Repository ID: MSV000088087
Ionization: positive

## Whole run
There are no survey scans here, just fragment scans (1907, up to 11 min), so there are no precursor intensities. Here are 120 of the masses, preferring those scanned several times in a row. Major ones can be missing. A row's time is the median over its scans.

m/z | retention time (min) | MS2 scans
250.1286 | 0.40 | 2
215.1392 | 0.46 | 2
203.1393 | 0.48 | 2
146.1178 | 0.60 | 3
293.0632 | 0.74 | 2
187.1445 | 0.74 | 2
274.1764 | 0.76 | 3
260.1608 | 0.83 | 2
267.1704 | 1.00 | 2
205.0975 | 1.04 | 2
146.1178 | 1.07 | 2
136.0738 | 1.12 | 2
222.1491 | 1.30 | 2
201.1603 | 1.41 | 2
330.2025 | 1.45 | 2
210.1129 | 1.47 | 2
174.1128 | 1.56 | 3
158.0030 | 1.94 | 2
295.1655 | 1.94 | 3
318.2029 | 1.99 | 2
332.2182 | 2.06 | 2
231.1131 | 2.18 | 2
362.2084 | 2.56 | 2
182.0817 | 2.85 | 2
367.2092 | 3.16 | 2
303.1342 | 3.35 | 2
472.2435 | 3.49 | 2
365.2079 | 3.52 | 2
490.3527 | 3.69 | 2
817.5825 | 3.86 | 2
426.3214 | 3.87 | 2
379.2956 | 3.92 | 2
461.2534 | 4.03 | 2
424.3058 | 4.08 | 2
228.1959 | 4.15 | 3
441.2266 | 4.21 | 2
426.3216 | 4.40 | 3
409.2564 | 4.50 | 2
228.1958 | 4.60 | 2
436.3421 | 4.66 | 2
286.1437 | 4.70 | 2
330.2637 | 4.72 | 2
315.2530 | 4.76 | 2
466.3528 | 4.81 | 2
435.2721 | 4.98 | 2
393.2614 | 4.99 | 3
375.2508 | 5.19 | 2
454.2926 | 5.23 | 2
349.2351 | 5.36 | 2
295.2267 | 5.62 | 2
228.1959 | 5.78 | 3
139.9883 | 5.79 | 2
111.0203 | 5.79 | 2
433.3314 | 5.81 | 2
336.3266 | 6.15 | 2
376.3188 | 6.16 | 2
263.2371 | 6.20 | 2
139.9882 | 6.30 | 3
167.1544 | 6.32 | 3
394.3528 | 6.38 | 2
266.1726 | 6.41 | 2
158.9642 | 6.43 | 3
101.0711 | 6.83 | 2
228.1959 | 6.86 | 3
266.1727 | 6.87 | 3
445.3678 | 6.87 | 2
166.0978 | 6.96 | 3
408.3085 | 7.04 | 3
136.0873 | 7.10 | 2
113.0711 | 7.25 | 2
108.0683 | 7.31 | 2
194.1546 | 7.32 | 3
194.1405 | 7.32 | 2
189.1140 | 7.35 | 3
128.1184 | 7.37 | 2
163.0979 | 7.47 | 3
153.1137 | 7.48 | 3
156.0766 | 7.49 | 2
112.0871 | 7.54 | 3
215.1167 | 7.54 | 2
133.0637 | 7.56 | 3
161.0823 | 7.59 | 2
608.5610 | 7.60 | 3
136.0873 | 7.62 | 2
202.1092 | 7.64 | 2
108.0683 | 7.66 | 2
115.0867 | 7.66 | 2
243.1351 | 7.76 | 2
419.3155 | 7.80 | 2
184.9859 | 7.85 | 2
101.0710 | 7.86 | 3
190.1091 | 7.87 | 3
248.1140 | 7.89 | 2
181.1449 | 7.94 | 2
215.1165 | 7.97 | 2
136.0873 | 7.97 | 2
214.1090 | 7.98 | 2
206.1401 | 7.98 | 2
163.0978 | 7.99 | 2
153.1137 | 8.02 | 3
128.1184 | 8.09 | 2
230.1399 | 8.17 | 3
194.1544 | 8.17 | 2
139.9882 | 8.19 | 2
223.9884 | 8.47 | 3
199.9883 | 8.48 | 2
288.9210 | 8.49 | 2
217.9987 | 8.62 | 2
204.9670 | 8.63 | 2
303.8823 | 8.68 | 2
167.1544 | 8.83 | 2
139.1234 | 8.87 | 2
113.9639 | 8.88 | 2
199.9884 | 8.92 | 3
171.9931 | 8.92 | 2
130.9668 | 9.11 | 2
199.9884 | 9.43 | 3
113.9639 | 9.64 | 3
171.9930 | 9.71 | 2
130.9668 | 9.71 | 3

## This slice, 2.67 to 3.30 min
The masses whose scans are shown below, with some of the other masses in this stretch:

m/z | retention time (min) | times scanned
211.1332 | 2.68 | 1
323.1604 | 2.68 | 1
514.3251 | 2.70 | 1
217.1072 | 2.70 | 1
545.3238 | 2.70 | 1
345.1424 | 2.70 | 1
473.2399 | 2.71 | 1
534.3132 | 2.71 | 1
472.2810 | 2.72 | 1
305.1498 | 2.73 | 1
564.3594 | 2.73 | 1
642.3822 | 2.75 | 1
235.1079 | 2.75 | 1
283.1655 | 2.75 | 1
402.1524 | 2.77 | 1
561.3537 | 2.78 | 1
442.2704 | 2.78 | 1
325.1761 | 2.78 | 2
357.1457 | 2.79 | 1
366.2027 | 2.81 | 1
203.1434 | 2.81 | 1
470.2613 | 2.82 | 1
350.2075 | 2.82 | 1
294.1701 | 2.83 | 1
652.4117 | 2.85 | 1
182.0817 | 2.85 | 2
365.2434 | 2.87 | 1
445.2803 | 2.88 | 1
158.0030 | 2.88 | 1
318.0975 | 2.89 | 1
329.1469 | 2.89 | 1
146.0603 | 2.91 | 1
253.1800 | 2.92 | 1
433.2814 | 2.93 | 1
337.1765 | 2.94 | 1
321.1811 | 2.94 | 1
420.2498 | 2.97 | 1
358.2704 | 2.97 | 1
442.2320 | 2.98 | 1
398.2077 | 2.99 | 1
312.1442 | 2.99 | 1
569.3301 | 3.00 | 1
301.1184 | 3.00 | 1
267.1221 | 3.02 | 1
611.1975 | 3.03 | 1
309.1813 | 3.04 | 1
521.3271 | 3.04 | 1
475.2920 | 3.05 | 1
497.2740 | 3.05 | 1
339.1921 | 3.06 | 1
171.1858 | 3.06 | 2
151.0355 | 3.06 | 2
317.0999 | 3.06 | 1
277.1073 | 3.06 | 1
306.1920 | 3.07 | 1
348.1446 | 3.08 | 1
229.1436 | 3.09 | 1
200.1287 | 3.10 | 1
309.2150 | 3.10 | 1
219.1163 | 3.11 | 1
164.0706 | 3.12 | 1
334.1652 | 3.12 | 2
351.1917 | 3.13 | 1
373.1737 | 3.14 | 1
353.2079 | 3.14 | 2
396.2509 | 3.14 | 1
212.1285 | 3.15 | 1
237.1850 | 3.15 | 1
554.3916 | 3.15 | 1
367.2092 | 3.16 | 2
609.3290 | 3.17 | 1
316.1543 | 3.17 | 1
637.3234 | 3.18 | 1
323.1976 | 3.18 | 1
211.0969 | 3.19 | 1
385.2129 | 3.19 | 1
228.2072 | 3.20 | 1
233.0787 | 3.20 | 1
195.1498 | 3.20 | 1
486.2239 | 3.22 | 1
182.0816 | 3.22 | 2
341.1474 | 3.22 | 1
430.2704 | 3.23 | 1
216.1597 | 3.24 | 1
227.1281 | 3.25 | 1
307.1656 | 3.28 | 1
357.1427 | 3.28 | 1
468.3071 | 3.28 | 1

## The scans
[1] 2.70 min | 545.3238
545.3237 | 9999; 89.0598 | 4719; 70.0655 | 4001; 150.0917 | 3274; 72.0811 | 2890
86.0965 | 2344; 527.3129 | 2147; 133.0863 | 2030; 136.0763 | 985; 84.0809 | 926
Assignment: Precursor loses H2O to 527.3129. Low-mass fragments fit 150.0917 C9H12NO+, 136.0763 C8H10NO+, 133.0863 C6H13O3+, 89.0598 C4H9O2+, 86.0965 C5H12N+, 84.0809 C5H10N+, 72.0811 C4H10N+, 70.0655 C4H8N+. Often a marker: 136.0763 (tyrosine immonium), 133.0863 (polyethylene glycol unit), 89.0598 (polyethylene glycol unit); isomers are possible. Ranked ion formulas (unconfirmed): C30H45N2O7+ 0.25.

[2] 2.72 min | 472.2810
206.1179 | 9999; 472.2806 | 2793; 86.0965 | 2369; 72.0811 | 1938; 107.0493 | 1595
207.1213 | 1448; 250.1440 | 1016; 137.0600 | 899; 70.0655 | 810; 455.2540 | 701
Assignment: C26H38N3O5+; most likely C26H37N3O5 as [M+H]+. No structure assigned. Class: Phenols.
Possible structures for C26H37N3O5 [M+H]+ (probability): COc1cc(CCC(=O)NCCCCNCCCNC(=O)CCc2ccc(O)cc2)ccc1O (in silico) 0.18; not listed 0.82
Peak formulas, by exact mass: 472.2806 precursor; 455.2540 C26H35N2O5+ (NH3 lost); 250.1440 C14H20NO3+; 206.1179 C12H16NO2+; 137.0600 C8H9O2+; 107.0493 C7H7O+; 86.0965 C5H12N+; 72.0811 C4H10N+; 70.0655 C4H8N+

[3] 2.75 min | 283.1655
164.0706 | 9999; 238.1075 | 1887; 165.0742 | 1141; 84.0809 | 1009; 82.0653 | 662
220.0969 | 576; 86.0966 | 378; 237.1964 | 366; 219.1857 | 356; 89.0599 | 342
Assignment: Tentative composition C14H23N2O4+.
Peak formulas, by exact mass: 238.1075 C12H16NO4+ (C2H7N lost); 220.0969 C12H14NO3+; 164.0706 C9H10NO2+ (C5H13NO2 lost); 84.0809 C5H10N+ (C9H13NO4 lost); 82.0653 C5H8N+

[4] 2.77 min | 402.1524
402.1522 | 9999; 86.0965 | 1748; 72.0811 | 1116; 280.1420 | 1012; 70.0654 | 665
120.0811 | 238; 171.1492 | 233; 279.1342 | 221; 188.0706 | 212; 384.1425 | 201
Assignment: Tentative composition C19H25NNaO7+. This ion alone may not settle the call.
Peak formulas, by exact mass: 402.1522 precursor; 384.1425 C19H23NNaO6+ (H2O lost); 188.0706 C11H10NO2+; 120.0811 C8H10N+; 86.0965 C5H12N+; 72.0811 C4H10N+; 70.0654 C4H8N+

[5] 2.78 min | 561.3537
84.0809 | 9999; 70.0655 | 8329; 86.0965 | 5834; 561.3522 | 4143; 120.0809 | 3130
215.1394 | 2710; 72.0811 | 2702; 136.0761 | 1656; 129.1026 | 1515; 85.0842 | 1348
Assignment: Ranked ion formulas (unconfirmed): C31H49N2O7+ 0.68. If C31H49N2O7+: assigned ions: 215.1394 C10H19N2O3+, 136.0761 C8H10NO+, 129.1026 C6H13N2O+, 120.0809 C8H10N+, 86.0965 C5H12N+, 84.0809 C5H10N+, 72.0811 C4H10N+, 70.0655 C4H8N+.

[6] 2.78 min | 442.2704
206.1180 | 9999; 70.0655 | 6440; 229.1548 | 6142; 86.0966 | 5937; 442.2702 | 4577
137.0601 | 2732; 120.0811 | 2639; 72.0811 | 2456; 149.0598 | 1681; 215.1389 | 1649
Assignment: Tentative composition C25H36N3O4+. A better scan would help confirm this.
Possible structures for C25H35N3O4 [M+H]+ (probability): NCCCCN(CCCNC(=O)CCc1ccc(O)cc1)C(=O)CCc1ccc(O)cc1 (in silico) 0.07; O=C(CCc1ccc(O)cc1)NCCCCNCCCNC(=O)CCc1ccc(O)cc1 (in silico) 0.04; not listed 0.89
Peak formulas, by exact mass: 442.2702 precursor; 229.1548 C11H21N2O3+; 215.1389 C10H19N2O3+; 206.1180 C12H16NO2+; 149.0598 C9H9O2+; 137.0601 C8H9O2+; 120.0811 C8H10N+; 86.0966 C5H12N+; 72.0811 C4H10N+; 70.0655 C4H8N+

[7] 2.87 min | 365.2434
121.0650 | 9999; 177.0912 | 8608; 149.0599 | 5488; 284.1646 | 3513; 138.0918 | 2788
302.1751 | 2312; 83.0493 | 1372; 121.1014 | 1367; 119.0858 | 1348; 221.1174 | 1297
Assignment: C20H33N2O4+; most likely C20H32N2O4 as [M+H]+. No structure assigned.
Peak formulas, by exact mass: 302.1751 C18H24NO3+; 284.1646 C18H22NO2+; 221.1174 C13H17O3+ (C7H16N2O lost); 177.0912 C11H13O2+ (C9H20N2O2 lost); 149.0599 C9H9O2+; 138.0918 C8H12NO+; 121.1014 C9H13+; 121.0650 C8H9O+; 119.0858 C9H11+; 83.0493 C5H7O+

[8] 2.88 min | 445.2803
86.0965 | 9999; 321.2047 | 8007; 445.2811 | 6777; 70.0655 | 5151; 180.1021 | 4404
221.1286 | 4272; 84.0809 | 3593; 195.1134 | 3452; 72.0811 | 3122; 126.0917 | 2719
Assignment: Low-mass fragments fit 126.0917 C7H12NO+, 86.0965 C5H12N+, 84.0809 C5H10N+, 72.0811 C4H10N+, 70.0655 C4H8N+. Often a marker: 86.0965 (leucine or isoleucine immonium), 84.0809 (lysine or pipecolate immonium), 70.0655 (proline immonium); isomers are possible.

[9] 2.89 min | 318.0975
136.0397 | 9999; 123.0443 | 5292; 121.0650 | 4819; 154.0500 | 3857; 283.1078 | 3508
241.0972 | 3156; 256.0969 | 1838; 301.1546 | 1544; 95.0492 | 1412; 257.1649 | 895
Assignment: C16H16NO6+; most likely C16H15NO6 as [M+H]+. No structure assigned. Class: Benzene and substituted derivatives. A better scan would help confirm this.
Possible structures for C16H15NO6 [M+H]+ (probability): O=C(CCc1ccc(O)c(O)c1)Nc1ccc(O)cc1C(=O)O 0.14; not listed 0.86
Peak formulas, by exact mass: 256.0969 C15H14NO3+ (CH2O3 lost); 154.0500 C7H8NO3+ (C9H8O3 lost); 136.0397 C7H6NO2+ (C9H10O4 lost); 123.0443 C7H7O2+ (C9H9NO4 lost); 121.0650 C8H9O+ (C8H7NO5 lost); 95.0492 C6H7O+

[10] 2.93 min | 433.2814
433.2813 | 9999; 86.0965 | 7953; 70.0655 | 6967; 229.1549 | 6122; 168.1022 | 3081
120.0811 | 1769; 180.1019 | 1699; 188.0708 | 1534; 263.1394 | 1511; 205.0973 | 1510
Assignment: Ranked ion formulas (unconfirmed): C23H37N4O4+ 0.52. Top candidate: [M+H]+ of C23H36N4O4. If C23H37N4O4+: assigned ions: 263.1394 C14H19N2O3+, 229.1549 C11H21N2O3+, 205.0973 C11H13N2O2+, 188.0708 C11H10NO2+, 180.1019 C10H14NO2+, 168.1022 C9H14NO2+, 120.0811 C8H10N+, 86.0965 C5H12N+, 70.0655 C4H8N+.

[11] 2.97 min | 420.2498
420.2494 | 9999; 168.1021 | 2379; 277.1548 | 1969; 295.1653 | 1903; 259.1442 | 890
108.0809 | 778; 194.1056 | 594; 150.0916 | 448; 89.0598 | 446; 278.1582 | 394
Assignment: Tentative composition C22H34N3O5+. A better scan would help confirm this.
Peak formulas, by exact mass: 420.2494 precursor; 295.1653 C15H23N2O4+ (C7H11NO lost); 277.1548 C15H21N2O3+ (C7H13NO2 lost); 259.1442 C15H19N2O2+ (C7H15NO3 lost); 194.1056 C10H14N2O2+•; 168.1021 C9H14NO2+; 150.0916 C9H12NO+; 108.0809 C7H10N+

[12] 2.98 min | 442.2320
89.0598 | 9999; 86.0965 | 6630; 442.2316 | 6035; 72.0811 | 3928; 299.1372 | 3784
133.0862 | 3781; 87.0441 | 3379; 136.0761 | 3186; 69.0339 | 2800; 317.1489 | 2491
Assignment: Low-mass fragments fit 136.0761 C8H10NO+, 133.0862 C6H13O3+, 89.0598 C4H9O2+, 87.0441 C4H7O2+, 86.0965 C5H12N+, 72.0811 C4H10N+, 69.0339 C4H5O+. Often a marker: 136.0761 (tyrosine immonium), 133.0862 (polyethylene glycol unit), 89.0598 (polyethylene glycol unit); isomers are possible.

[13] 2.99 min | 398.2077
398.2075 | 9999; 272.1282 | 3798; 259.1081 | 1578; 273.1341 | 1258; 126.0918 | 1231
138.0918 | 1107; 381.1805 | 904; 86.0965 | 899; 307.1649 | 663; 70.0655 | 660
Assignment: Tentative composition C22H28N3O4+.
Peak formulas, by exact mass: 398.2075 precursor; 381.1805 C22H25N2O4+ (NH3 lost); 307.1649 C16H23N2O4+ (C6H5N lost); 272.1282 C16H18NO3+ (C6H10N2O lost); 259.1081 C14H15N2O3+ (C8H13NO lost); 138.0918 C8H12NO+; 126.0918 C7H12NO+; 86.0965 C5H12N+; 70.0655 C4H8N+

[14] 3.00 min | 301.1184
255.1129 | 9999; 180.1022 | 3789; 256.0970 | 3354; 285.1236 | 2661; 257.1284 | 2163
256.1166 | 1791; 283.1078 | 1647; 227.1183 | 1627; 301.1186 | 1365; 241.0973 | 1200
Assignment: Composition C16H17N2O4+; not identified further.
Peak formulas, by exact mass: 301.1186 precursor; 283.1078 C16H15N2O3+ (H2O lost); 257.1284 C15H17N2O2+ (CO2 lost); 256.0970 C15H14NO3+ (CH3NO lost); 255.1129 C15H15N2O2+ (CH2O2 lost); 241.0973 C14H13N2O2+ (C2H4O2 lost); 227.1183 C14H15N2O+ (C2H2O3 lost); 180.1022 C10H14NO2+ (C6H3NO2 lost)

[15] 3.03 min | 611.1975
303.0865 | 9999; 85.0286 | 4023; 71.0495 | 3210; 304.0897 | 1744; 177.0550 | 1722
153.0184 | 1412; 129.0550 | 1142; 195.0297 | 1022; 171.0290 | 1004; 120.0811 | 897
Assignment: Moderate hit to Hesperidin, COc1ccc(C2CC(=O)c3c(O)cc(OC4OC(COC5OC(C)C(O)C(O)C5O)C(O)C(O)C4O)cc3O2)cc1O; C28H34O15 as [M+H]+. The formula is firmer than the structure. Alternative with the same formula: Neohesperidin (COc1ccc(C2CC(=O)c3c(O)cc(OC4OC(CO)C(O)C(O)C4OC4OC(C)C(O)C(O)C4O)cc3O2)cc1O).
Peak formulas, by exact mass: 303.0865 C16H15O6+; 195.0297 C9H7O5+; 177.0550 C10H9O3+; 171.0290 C7H7O5+; 153.0184 C7H5O4+; 129.0550 C6H9O3+; 85.0286 C4H5O2+; 71.0495 C4H7O+

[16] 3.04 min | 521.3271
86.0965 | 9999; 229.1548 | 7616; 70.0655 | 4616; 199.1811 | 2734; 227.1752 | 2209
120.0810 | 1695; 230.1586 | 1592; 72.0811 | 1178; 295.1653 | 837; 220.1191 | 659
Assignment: Low-mass fragments fit 120.0810 C8H10N+, 86.0965 C5H12N+, 72.0811 C4H10N+, 70.0655 C4H8N+. Often a marker: 120.0810 (phenylalanine immonium), 86.0965 (leucine or isoleucine immonium), 70.0655 (proline immonium); isomers are possible.

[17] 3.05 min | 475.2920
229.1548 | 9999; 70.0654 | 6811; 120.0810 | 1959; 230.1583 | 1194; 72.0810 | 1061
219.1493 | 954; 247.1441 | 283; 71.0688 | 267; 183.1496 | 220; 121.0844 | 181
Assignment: Composition C25H39N4O5+; not identified further.
Peak formulas, by exact mass: 229.1548 C11H21N2O3+; 219.1493 C13H19N2O+; 120.0810 C8H10N+; 72.0810 C4H10N+; 70.0654 C4H8N+

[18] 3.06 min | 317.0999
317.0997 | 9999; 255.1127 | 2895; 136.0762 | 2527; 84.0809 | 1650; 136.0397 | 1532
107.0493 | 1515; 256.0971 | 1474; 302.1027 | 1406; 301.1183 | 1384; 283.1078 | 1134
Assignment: Low-mass fragments fit 136.0762 C8H10NO+, 107.0493 C7H7O+, 84.0809 C5H10N+. Often a marker: 136.0762 (tyrosine immonium), 84.0809 (lysine or pipecolate immonium); isomers are possible.

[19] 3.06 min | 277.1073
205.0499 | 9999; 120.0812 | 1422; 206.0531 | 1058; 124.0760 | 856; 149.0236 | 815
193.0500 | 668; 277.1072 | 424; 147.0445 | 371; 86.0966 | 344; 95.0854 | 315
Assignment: Ranked ion formulas (unconfirmed): C15H17O5+ 0.93. Top candidate: [M+H]+ of C15H16O5. If C15H17O5+: fragments: 205.0499 C11H9O4+, 193.0500 C10H9O4+, 149.0236 C8H5O3+.

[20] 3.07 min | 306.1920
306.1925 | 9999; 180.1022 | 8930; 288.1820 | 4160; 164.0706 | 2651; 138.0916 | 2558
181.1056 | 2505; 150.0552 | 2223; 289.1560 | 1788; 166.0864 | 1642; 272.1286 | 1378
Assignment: Precursor loses H2O to 288.1820. Ranked ion formulas (unconfirmed): C14H28NO6+ 0.35.

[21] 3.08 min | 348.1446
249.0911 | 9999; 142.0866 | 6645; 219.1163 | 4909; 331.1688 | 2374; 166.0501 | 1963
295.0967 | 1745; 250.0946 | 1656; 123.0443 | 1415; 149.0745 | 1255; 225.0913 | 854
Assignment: Tentative composition C18H22NO6+.
Peak formulas, by exact mass: 295.0967 C18H15O4+ (2 H2O + NH3 lost); 249.0911 C17H13O2+; 225.0913 C15H13O2+ (C3H9NO4 lost); 219.1163 C17H15+; 166.0501 C8H8NO3+ (C10H14O3 lost); 142.0866 C7H12NO2+; 123.0443 C7H7O2+

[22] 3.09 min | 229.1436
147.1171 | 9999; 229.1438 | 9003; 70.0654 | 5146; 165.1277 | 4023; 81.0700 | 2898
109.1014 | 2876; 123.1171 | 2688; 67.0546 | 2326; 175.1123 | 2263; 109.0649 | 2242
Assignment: Precursor loses 3 H2O to 175.1123, CH2O2 + H2O to 165.1277. Low-mass fragments fit 165.1277 C11H17O+, 123.1171 C9H15+, 109.1014 C8H13+, 109.0649 C7H9O+, 81.0700 C6H9+, 70.0654 C4H8N+, 67.0546 C5H7+. Often a marker: 70.0654 (proline immonium); isomers are possible.

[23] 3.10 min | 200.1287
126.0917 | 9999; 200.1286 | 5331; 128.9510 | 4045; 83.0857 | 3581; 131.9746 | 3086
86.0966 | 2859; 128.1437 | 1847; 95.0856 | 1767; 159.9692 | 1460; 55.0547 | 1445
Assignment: Tentative composition C10H18NO3+. A better scan would help confirm this.
Peak formulas, by exact mass: 200.1286 precursor; 128.1437 C8H18N+ (C2O3 lost); 126.0917 C7H12NO+ (C3H6O2 lost); 95.0856 C7H11+ (C3H7NO3 lost); 86.0966 C5H12N+ (C5H6O3 lost); 83.0857 C6H11+ (C4H7NO3 lost); 55.0547 C4H7+ (C6H11NO3 lost)

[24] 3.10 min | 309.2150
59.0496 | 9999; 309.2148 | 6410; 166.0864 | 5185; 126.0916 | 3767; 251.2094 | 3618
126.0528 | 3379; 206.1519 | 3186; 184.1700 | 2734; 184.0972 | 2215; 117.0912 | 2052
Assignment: Low-mass fragments fit 126.0916 C7H12NO+, 117.0912 C6H13O2+, 59.0496 C3H7O+.

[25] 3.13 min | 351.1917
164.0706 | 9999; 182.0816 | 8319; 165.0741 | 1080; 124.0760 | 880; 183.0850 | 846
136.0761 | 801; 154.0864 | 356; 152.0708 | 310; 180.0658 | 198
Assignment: Ranked ion formulas (unconfirmed): C18H27N2O5+ 0.88. Top candidate: [M+H]+ of C18H26N2O5. If C18H27N2O5+: assigned ions: 182.0816 C9H12NO3+, 164.0706 C9H10NO2+, 136.0761 C8H10NO+, 124.0760 C7H10NO+.

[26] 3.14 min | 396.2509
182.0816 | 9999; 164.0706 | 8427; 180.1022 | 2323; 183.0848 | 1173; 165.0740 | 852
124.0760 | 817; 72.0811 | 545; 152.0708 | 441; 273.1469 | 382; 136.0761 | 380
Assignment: Ranked ion formulas (unconfirmed): C18H39NO6P+ 0.50. Top candidate: [M+H]+ of C18H38NO6P. If C18H39NO6P+: assigned product ions: 182.0816 C9H12NO3+, 180.1022 C10H14NO2+, 164.0706 C9H10NO2+, 152.0708 C8H10NO2+, 124.0760 C7H10NO+, 72.0811 C4H10N+.

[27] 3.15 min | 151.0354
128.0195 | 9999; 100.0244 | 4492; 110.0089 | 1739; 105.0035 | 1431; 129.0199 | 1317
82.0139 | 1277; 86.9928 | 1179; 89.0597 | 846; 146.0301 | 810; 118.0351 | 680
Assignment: Probably not a sample metabolite as such: magnesium adduct ion, MgC5H7N2O2+.

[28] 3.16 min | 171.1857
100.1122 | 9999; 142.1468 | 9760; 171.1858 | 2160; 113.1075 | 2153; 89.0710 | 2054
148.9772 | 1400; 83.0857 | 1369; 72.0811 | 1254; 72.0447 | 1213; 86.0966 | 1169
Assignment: C10H23N2+; most likely C10H22N2 as [M+H]+. No structure assigned.
Peak formulas, by exact mass: 171.1858 precursor; 113.1075 C6H13N2+ (C4H10 lost); 100.1122 C6H14N+ (C4H9N lost); 86.0966 C5H12N+ (C5H11N lost); 83.0857 C6H11+ (C4H12N2 lost); 72.0811 C4H10N+ (C6H13N lost)

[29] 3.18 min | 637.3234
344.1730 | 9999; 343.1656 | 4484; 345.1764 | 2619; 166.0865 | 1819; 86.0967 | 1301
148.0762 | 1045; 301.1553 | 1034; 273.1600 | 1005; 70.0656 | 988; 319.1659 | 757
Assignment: C34H45N4O8+; most likely C17H22N2O4 as [2M+H]+. No structure assigned. This ion alone may not settle the call.
Peak formulas, by exact mass: 344.1730 C19H24N2O4+•; 343.1656 C19H23N2O4+; 319.1659 C17H23N2O4+; 301.1553 C17H21N2O3+; 273.1600 C16H21N2O2+; 166.0865 C9H12NO2+; 148.0762 C9H10NO+; 86.0967 C5H12N+; 70.0656 C4H8N+

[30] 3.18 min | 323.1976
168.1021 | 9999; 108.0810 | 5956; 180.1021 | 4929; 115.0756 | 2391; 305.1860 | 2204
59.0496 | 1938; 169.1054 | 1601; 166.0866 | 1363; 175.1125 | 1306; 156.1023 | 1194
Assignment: Tentative composition C17H27N2O4+.
Peak formulas, by exact mass: 305.1860 C17H25N2O3+ (H2O lost); 180.1021 C10H14NO2+ (C7H13NO2 lost); 175.1125 C12H15O+ (C5H12N2O3 lost); 168.1021 C9H14NO2+ (C8H13NO2 lost); 166.0866 C9H12NO2+ (C8H15NO2 lost); 156.1023 C8H14NO2+ (C9H13NO2 lost); 115.0756 C6H11O2+; 108.0810 C7H10N+; 59.0496 C3H7O+

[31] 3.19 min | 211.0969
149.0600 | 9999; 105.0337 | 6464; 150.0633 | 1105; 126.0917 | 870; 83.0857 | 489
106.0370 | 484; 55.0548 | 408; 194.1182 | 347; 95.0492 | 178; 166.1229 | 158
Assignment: Likely 2-(2-Hydroxyethoxy)ethyl benzoate, O=C(OCCOCCO)c1ccccc1 (C11H14O4, [M+H]+).
Possible structures for C11H14O4 [M+H]+ (probability): 2-(2-Hydroxyethoxy)ethyl benzoate, O=C(OCCOCCO)c1ccccc1 0.75; not listed 0.25
Peak formulas, by exact mass: 149.0600 C9H9O2+ (piece *CCOC(=O)c1ccccc1); 105.0337 C7H5O+ benzoyl; 83.0857 C6H11+ (C5H4O4 lost); 55.0548 C4H7+ (C7H8O4 lost)

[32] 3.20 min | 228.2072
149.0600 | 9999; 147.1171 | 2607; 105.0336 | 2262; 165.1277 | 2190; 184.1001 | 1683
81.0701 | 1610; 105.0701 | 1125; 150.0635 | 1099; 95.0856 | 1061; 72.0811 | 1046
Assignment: Low-mass fragments fit 95.0856 C7H11+, 81.0701 C6H9+, 72.0811 C4H10N+.

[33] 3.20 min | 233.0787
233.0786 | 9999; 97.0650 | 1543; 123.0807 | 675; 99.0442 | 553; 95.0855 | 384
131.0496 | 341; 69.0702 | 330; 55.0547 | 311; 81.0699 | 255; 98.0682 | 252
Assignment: Elutes with scan 31, and the two masses fit one molecule, C11H14O4, as [M+H]+ there and [M+Na]+ here. From this scan alone: Low-mass fragments fit 123.0807 C8H11O+, 99.0442 C5H7O2+, 97.0650 C6H9O+, 95.0855 C7H11+, 81.0699 C6H9+, 69.0702 C5H9+, 55.0547 C4H7+.

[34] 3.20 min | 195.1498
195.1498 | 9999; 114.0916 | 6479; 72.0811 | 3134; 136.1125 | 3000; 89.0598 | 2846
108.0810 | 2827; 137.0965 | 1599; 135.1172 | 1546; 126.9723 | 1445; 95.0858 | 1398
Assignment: Tentative composition C11H19N2O+. This ion alone may not settle the call.
Peak formulas, by exact mass: 195.1498 precursor; 137.0965 C9H13O+ (C2H6N2 lost); 136.1125 C9H14N+ (C2H5NO lost); 135.1172 C10H15+ (CH4N2O lost); 114.0916 C6H12NO+ (C5H7N lost); 108.0810 C7H10N+ (C4H9NO lost); 95.0858 C7H11+ (C4H8N2O lost); 72.0811 C4H10N+ (C7H9NO lost)

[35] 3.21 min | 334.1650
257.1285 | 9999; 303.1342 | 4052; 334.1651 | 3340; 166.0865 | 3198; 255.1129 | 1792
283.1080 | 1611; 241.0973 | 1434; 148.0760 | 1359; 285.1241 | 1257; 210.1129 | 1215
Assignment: Composition C18H24NO5+; not identified further. A better scan would help confirm this. Some main peaks are unassigned, so the spectrum may be mixed.

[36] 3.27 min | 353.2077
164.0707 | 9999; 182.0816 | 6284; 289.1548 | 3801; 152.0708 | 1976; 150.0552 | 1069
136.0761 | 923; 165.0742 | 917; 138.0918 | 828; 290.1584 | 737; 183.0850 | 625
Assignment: Tentative composition C18H29N2O5+. This ion alone may not settle the call.
Peak formulas, by exact mass: 289.1548 C16H21N2O3+; 182.0816 C9H12NO3+ (C9H17NO2 lost); 164.0707 C9H10NO2+ (C9H19NO3 lost); 152.0708 C8H10NO2+; 150.0552 C8H8NO2+; 138.0918 C8H12NO+; 136.0761 C8H10NO+

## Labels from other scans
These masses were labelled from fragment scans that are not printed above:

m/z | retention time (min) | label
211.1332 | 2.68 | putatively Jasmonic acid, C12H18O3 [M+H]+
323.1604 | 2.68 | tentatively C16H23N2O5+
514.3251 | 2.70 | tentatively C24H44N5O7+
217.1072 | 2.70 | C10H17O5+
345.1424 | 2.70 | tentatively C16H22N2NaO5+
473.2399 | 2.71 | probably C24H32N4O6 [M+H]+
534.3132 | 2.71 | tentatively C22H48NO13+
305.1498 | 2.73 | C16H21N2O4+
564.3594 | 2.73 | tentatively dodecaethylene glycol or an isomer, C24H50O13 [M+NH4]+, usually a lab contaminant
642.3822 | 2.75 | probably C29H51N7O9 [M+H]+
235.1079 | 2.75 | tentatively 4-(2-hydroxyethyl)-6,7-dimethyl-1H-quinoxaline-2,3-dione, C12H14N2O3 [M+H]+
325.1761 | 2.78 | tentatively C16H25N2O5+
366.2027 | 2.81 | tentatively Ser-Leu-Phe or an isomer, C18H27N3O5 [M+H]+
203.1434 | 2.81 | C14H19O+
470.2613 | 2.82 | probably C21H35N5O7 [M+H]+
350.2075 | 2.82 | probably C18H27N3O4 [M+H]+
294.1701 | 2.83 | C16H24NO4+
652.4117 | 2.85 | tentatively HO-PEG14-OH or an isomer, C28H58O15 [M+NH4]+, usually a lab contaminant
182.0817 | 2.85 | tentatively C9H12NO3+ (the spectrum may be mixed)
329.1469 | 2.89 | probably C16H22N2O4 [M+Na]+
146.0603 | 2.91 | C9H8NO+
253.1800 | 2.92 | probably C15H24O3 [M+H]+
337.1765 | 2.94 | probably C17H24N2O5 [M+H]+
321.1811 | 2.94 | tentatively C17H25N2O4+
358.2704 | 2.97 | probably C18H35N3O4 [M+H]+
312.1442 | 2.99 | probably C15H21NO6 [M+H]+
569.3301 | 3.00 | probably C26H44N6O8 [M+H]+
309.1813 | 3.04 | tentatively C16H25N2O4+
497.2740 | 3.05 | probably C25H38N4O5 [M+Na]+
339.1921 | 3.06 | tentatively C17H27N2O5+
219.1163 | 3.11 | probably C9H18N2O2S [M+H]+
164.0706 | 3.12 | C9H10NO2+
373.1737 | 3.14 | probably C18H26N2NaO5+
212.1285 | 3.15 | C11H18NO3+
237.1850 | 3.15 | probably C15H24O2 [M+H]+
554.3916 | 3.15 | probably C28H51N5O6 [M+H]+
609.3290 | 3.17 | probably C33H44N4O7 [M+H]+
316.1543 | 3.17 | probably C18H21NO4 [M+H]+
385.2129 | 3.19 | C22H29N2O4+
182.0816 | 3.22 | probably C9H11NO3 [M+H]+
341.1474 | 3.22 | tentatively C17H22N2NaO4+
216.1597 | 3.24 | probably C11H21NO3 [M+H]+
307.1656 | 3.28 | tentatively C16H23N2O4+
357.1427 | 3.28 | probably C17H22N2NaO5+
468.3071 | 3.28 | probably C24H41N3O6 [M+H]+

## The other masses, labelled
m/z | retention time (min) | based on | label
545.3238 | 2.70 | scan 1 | unknown
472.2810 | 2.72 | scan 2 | probably C26H37N3O5 [M+H]+
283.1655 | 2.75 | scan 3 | tentatively C14H23N2O4+
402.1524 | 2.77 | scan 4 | tentatively C19H25NNaO7+
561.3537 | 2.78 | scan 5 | unknown
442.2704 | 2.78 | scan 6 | tentatively C25H36N3O4+
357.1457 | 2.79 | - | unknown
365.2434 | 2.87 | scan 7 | probably C20H32N2O4 [M+H]+
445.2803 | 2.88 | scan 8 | unknown
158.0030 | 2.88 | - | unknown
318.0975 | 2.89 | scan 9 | probably C16H15NO6 [M+H]+
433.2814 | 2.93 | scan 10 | unknown
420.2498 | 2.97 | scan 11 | tentatively C22H34N3O5+
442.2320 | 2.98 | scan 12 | unknown
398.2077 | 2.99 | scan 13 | tentatively C22H28N3O4+
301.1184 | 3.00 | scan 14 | C16H17N2O4+
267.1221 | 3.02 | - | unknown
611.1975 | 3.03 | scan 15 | tentatively Hesperidin or an isomer, C28H34O15 [M+H]+
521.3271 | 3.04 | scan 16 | unknown
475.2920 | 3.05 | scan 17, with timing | probably [M+H]+ of the molecule that gives 497.2740 (C25H38N4O5)
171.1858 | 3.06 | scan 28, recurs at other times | probably C10H22N2 [M+H]+ (perhaps background, or a peak's tail)
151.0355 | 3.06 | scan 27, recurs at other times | probably a magnesium adduct ion (perhaps background, or a peak's tail)
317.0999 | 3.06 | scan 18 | unknown
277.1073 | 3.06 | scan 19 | unknown
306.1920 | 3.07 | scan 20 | unknown
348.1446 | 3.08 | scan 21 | tentatively C18H22NO6+
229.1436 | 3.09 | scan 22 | unknown
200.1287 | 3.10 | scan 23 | tentatively C10H18NO3+
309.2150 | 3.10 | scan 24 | unknown
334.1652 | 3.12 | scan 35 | probably C18H24NO5+ (the spectrum may be mixed)
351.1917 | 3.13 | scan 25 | unknown
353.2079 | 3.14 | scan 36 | tentatively C18H29N2O5+
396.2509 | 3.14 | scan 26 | unknown
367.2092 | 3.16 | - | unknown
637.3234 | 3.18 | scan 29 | probably C17H22N2O4 [2M+H]+
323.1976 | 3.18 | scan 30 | tentatively C17H27N2O4+
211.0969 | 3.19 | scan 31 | likely 2-(2-Hydroxyethoxy)ethyl benzoate, C11H14O4 [M+H]+, usually a lab contaminant
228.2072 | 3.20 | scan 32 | unknown
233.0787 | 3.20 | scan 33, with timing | probably [M+Na]+ of the molecule that gives 211.0969 (likely 2-(2-Hydroxyethoxy)ethyl benzoate), usually a lab contaminant
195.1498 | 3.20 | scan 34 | tentatively C11H19N2O+
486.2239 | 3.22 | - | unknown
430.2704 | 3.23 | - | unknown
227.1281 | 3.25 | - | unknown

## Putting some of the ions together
- At 3.05 min, 2 masses probably come from one molecule, C25H38N4O5: 497.2740 [M+Na]+ and 475.2920 [M+H]+.
- At 3.19 min, 2 masses probably come from one molecule, likely 2-(2-Hydroxyethoxy)ethyl benzoate (C11H14O4), usually a lab contaminant: 211.0969 [M+H]+ and 233.0787 [M+Na]+.